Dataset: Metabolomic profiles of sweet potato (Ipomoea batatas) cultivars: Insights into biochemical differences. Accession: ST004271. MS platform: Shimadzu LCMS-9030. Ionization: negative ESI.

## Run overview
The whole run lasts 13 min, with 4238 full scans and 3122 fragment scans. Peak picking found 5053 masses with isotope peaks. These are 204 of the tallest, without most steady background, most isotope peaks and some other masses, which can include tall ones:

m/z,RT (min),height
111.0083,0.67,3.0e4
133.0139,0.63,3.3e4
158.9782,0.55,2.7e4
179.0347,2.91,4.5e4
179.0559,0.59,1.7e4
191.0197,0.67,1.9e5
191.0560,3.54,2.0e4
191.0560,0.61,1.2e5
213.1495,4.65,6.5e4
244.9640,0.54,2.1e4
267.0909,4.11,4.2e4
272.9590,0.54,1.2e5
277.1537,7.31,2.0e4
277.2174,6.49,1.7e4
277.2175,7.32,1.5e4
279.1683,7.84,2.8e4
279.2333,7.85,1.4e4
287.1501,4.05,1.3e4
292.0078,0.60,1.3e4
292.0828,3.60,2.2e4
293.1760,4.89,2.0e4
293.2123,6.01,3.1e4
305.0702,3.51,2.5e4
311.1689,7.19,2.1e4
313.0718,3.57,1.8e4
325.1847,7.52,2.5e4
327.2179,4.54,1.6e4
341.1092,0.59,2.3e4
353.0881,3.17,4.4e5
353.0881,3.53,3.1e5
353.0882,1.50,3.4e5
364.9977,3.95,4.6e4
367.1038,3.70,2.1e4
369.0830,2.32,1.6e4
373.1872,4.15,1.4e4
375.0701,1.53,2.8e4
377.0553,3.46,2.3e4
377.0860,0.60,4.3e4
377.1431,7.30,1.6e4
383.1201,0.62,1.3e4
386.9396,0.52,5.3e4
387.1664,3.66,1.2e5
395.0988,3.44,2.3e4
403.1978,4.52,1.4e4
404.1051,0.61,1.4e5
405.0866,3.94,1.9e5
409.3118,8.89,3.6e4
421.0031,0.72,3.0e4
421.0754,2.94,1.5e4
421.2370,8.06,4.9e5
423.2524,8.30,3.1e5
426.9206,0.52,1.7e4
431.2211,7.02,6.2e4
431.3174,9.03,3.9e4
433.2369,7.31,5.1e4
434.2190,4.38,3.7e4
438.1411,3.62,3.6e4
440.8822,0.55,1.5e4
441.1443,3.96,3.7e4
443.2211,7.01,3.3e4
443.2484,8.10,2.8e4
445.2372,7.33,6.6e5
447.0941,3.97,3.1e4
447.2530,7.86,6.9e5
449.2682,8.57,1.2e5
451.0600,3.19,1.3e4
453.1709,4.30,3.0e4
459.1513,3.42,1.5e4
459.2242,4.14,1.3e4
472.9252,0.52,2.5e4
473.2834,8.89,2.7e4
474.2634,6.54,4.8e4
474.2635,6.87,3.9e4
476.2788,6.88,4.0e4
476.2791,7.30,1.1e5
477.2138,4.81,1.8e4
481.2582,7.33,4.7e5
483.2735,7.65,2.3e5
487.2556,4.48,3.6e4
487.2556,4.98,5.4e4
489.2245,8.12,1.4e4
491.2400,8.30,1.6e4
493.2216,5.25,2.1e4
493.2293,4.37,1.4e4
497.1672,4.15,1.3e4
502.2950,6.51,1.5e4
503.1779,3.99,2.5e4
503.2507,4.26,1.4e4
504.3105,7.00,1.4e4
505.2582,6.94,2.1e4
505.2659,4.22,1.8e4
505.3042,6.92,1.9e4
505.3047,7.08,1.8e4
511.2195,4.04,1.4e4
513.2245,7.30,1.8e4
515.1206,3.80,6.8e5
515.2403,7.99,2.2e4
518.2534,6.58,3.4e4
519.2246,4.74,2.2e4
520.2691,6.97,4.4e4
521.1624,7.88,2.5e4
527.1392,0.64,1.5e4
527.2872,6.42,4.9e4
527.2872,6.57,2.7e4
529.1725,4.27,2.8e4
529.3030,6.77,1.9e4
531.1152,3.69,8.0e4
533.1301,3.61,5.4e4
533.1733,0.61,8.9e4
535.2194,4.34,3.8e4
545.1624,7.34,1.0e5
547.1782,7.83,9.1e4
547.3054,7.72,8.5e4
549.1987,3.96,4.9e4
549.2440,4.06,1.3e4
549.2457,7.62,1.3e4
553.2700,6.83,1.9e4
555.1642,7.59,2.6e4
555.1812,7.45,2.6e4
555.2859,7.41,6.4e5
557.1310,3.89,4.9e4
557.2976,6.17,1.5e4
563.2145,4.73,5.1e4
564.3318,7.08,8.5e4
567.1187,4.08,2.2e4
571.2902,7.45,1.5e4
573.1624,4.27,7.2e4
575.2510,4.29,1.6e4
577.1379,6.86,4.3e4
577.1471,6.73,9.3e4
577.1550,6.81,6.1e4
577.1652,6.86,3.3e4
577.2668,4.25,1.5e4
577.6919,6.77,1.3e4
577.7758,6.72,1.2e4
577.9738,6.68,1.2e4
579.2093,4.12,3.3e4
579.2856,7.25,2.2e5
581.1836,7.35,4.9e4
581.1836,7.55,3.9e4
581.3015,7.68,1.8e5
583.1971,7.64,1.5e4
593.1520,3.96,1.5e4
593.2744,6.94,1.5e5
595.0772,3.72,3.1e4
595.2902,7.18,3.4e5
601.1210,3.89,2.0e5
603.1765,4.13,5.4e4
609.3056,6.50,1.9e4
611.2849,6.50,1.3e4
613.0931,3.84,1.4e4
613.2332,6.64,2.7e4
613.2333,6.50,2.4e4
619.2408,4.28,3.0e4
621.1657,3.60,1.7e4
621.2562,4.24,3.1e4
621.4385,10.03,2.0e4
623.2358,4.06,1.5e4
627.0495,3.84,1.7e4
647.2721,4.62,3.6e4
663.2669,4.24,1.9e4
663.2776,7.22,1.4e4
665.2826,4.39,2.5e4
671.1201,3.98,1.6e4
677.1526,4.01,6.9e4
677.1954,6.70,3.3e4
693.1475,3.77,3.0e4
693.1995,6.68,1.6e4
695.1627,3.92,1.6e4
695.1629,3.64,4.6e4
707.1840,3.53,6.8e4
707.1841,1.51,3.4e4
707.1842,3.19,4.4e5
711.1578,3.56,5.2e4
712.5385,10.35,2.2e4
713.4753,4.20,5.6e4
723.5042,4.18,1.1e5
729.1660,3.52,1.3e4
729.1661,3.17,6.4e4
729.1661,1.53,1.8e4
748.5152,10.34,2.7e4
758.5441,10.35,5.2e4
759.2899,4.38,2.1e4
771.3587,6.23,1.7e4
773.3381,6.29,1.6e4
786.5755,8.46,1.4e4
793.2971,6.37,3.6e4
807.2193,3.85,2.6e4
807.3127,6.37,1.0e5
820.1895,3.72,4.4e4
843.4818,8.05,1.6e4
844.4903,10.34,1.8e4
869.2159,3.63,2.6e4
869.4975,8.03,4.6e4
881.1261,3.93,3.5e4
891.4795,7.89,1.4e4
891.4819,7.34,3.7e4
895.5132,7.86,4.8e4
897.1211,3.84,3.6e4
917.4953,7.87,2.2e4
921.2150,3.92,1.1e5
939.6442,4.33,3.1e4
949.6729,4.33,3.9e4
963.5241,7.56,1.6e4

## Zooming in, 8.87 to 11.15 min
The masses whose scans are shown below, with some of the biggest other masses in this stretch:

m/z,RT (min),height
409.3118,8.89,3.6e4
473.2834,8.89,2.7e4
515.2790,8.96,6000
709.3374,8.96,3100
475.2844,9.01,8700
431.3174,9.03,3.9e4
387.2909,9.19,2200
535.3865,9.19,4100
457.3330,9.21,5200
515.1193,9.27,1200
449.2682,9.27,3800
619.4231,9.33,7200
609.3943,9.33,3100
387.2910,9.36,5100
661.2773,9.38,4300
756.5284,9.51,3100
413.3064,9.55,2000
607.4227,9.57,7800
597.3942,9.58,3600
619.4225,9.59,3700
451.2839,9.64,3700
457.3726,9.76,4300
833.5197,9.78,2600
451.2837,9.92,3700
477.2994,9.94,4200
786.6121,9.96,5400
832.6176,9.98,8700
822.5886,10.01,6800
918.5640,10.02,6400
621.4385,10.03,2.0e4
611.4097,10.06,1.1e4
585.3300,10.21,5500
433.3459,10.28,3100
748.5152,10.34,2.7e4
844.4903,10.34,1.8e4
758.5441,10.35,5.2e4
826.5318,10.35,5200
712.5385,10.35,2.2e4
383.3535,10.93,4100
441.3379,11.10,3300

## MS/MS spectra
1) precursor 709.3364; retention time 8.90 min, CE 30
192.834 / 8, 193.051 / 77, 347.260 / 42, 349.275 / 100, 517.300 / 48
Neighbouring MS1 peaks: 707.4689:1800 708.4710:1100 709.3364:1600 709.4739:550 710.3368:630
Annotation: Candidate ion formulas, none certain: C36H54O12P-, score 0.45. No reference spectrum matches.

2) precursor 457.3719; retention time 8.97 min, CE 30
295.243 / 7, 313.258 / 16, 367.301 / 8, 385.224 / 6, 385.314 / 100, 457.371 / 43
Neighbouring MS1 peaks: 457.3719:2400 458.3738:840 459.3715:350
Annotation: Candidate ion formulas, none certain: C27H53O3S-, score 0.19. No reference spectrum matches.

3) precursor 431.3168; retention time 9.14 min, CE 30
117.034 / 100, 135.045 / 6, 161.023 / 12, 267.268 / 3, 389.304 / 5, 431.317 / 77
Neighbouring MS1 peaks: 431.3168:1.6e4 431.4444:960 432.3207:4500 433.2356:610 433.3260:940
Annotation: Likely formula C27H44O4 ([M-H]-, ion C27H43O4-). Estimated probability 0.99.
Peak assignments:
  431.317 C27H43O4- precursor
  389.304 C25H41O3-
  161.023 C9H5O3-
  135.045 C8H7O2-
  117.034 C8H5O-

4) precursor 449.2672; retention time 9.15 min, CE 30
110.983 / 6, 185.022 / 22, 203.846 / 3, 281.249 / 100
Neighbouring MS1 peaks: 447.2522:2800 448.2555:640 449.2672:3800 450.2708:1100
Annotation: Likely formula C22H43O7P ([M-H]-, ion C22H42O7P-). Estimated probability 0.99.
Peak assignments:
  281.249 C18H33O2-
  185.022 C4H10O6P-
Chance of each structure for C22H43O7P [M-H]-:
  CCCCCCCCC=CCCCCCCCC(=O)OCC(O)COP(=O)(O)OC: 0.47
  CCCCCCCCC=CCCCCCCCC(=O)OC(CO)COP(=O)(O)OC: 0.17
  (2-methoxy-3-phosphonooxypropyl) (Z)-octadec-9-enoate, CCCCCCCCC=CCCCCCCCC(=O)OCC(COP(=O)(O)O)OC: 0.04
  something else: 0.32

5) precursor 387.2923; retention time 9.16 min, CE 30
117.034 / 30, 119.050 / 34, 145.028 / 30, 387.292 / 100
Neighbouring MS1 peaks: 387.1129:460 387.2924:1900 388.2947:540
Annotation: [M-H]- of C25H40O3; a weak lead is Hexadecyl 3-(4-hydroxyphenyl)prop-2-enoate, CCCCCCCCCCCCCCCCOC(=O)C=Cc1ccc(O)cc1 or something close to it. Estimated probability 0.57. Class: Cinnamic acids and derivatives.
Peak assignments:
  387.292 C25H39O3- precursor
  119.050 C8H7O-
  117.034 C8H5O-

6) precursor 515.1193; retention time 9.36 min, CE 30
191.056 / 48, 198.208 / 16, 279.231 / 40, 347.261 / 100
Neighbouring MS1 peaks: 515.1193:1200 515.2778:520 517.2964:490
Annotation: Composition C25H23O12-; not identified further. Much of the strong signal is not assigned to this ion.

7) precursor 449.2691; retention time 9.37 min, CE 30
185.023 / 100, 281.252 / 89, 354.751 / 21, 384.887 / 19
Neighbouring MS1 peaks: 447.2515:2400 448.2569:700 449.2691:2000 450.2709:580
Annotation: Ion formula probably C22H42O7P-.

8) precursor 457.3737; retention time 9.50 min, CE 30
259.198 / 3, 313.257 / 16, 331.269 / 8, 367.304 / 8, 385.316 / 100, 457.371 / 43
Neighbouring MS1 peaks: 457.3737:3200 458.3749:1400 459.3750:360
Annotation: Candidate ion formulas, none certain: C27H53O3S-, score 0.15. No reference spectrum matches.

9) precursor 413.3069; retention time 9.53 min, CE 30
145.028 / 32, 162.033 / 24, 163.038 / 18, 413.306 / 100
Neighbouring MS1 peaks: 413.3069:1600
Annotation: [M-H]- of C27H42O3; a weak lead is [(Z)-octadec-9-enyl] (E)-3-(4-hydroxyphenyl)prop-2-enoate, CCCCCCCCC=CCCCCCCCCOC(=O)C=Cc1ccc(O)cc1 or something close to it. Estimated probability 0.51. Class: Cinnamic acids and derivatives.
Peak assignments:
  413.306 C27H41O3- precursor
  162.033 C9H6O3-•
  145.028 C9H5O2-
Chance of each structure for C27H42O3 [M-H]-:
  [(Z)-octadec-9-enyl] (E)-3-(4-hydroxyphenyl)prop-2-enoate, CCCCCCCCC=CCCCCCCCCOC(=O)C=Cc1ccc(O)cc1: 0.40
  something else: 0.60

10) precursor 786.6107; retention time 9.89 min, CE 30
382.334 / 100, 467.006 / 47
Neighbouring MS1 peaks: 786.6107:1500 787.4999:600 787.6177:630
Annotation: Ion formula probably C44H84NO10-. Another ion of the same compound would help confirm this.

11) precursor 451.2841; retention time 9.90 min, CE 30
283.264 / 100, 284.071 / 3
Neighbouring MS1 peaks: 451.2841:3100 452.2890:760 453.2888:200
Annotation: [M-H]- of C22H45O7P; a weak lead is CCCCCCCCCCCCCCCCCC(=O)OCC(O)COP(=O)(O)OC or something close to it. A better scan would help confirm this. Estimated probability 0.67.
Peak assignments:
  283.264 C18H35O2-

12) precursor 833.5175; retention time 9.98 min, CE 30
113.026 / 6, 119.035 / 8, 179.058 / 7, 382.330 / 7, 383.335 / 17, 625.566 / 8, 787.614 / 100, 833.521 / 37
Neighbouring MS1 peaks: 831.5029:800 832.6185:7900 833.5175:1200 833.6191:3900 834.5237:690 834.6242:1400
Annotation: Composition C43H78O13P-; not identified further. A better scan would help confirm this. Much of the strong signal is not assigned to this ion. The spectrum may be mixed.

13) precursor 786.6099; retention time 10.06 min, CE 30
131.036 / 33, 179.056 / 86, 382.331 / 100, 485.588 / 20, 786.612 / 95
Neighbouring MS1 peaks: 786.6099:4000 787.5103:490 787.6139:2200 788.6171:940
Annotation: Probably HexCer 38:1;O4, C44H85NO10, as [M-H]-. Estimated probability 0.81.
Peak assignments:
  786.612 C44H84NO10- precursor
  382.331 C23H44NO3-
  179.056 C6H11O6-
  131.036 C5H7O4-

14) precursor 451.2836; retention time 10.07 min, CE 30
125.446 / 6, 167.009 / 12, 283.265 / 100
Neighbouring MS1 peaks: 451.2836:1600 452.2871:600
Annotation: [M-H]- of C22H45O7P; a weak lead is CCCCCCCCCCCCCCCCCC(=O)OCC(O)COP(=O)(O)OC or something close to it. Estimated probability 0.55.
Peak assignments:
  283.265 C18H35O2-

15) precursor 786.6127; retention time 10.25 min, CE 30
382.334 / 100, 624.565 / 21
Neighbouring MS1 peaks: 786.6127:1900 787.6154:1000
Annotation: Ion formula probably C44H84NO10-. Another ion of the same compound would help confirm this.

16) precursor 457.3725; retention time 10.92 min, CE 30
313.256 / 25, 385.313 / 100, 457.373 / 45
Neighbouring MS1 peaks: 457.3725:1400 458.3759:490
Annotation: Ion formula probably C30H49O3-. A better scan would help confirm this.

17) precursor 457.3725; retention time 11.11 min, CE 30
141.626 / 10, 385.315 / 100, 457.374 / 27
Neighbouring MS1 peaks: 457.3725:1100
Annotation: Ion formula probably C30H49O3-. A better scan would help confirm this. Much of the strong signal is not assigned to this ion.

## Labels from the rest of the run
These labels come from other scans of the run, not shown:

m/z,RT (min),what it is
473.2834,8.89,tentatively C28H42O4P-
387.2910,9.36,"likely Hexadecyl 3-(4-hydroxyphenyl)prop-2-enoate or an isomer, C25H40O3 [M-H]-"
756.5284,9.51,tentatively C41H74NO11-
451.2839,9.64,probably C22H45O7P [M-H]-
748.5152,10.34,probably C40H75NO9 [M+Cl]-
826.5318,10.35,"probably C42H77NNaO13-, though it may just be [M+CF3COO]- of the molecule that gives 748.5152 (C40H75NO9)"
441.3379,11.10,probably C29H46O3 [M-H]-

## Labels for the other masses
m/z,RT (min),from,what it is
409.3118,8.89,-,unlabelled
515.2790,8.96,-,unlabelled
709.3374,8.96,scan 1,unlabelled
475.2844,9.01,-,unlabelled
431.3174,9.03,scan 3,probably C27H44O4 [M-H]-
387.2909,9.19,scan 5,"tentatively Hexadecyl 3-(4-hydroxyphenyl)prop-2-enoate or an isomer, C25H40O3 [M-H]-"
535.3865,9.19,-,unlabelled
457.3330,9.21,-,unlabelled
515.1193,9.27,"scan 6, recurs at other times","probably C25H23O12- (the spectrum may be mixed) (perhaps background, or a peak's tail)"
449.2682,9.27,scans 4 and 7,probably C22H43O7P [M-H]-
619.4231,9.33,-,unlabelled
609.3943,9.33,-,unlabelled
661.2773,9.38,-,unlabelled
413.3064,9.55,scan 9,"tentatively [(Z)-octadec-9-enyl] (E)-3-(4-hydroxyphenyl)prop-2-enoate or an isomer, C27H42O3 [M-H]-"
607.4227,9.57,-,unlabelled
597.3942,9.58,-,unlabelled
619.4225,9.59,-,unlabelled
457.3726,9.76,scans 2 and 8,unlabelled
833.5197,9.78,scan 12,probably C43H78O13P- (the spectrum may be mixed)
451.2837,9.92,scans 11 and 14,"tentatively CCCCCCCCCCCCCCCCCC(=O)OCC(O)COP(=O)(O)OC or an isomer, C22H45O7P [M-H]-"
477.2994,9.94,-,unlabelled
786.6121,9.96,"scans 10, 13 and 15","likely HexCer 38:1;O4, C44H85NO10 [M-H]-"
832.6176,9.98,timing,probably [M+HCOO]- of the molecule that gives 786.6121 (likely HexCer 38:1;O4)
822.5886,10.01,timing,probably [M+Cl]- of the molecule that gives 786.6121 (likely HexCer 38:1;O4)
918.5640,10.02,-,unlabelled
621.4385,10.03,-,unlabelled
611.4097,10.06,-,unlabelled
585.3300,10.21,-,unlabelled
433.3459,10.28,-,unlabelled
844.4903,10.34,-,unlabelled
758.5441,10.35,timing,probably [M+HCOO]- of the molecule that gives 748.5152 (C40H75NO9)
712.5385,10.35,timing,probably [M-H]- of the molecule that gives 748.5152 (C40H75NO9)
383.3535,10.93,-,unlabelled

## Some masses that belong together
- At 9.96 min, 3 masses probably come from one molecule, likely HexCer 38:1;O4 (C44H85NO10): 786.6121 [M-H]-, 832.6176 [M+HCOO]- and 822.5886 [M+Cl]-.
- At 10.34 min, 3 masses probably come from one molecule, C40H75NO9: 748.5152 [M+Cl]-, 712.5385 [M-H]- and 758.5441 [M+HCOO]-.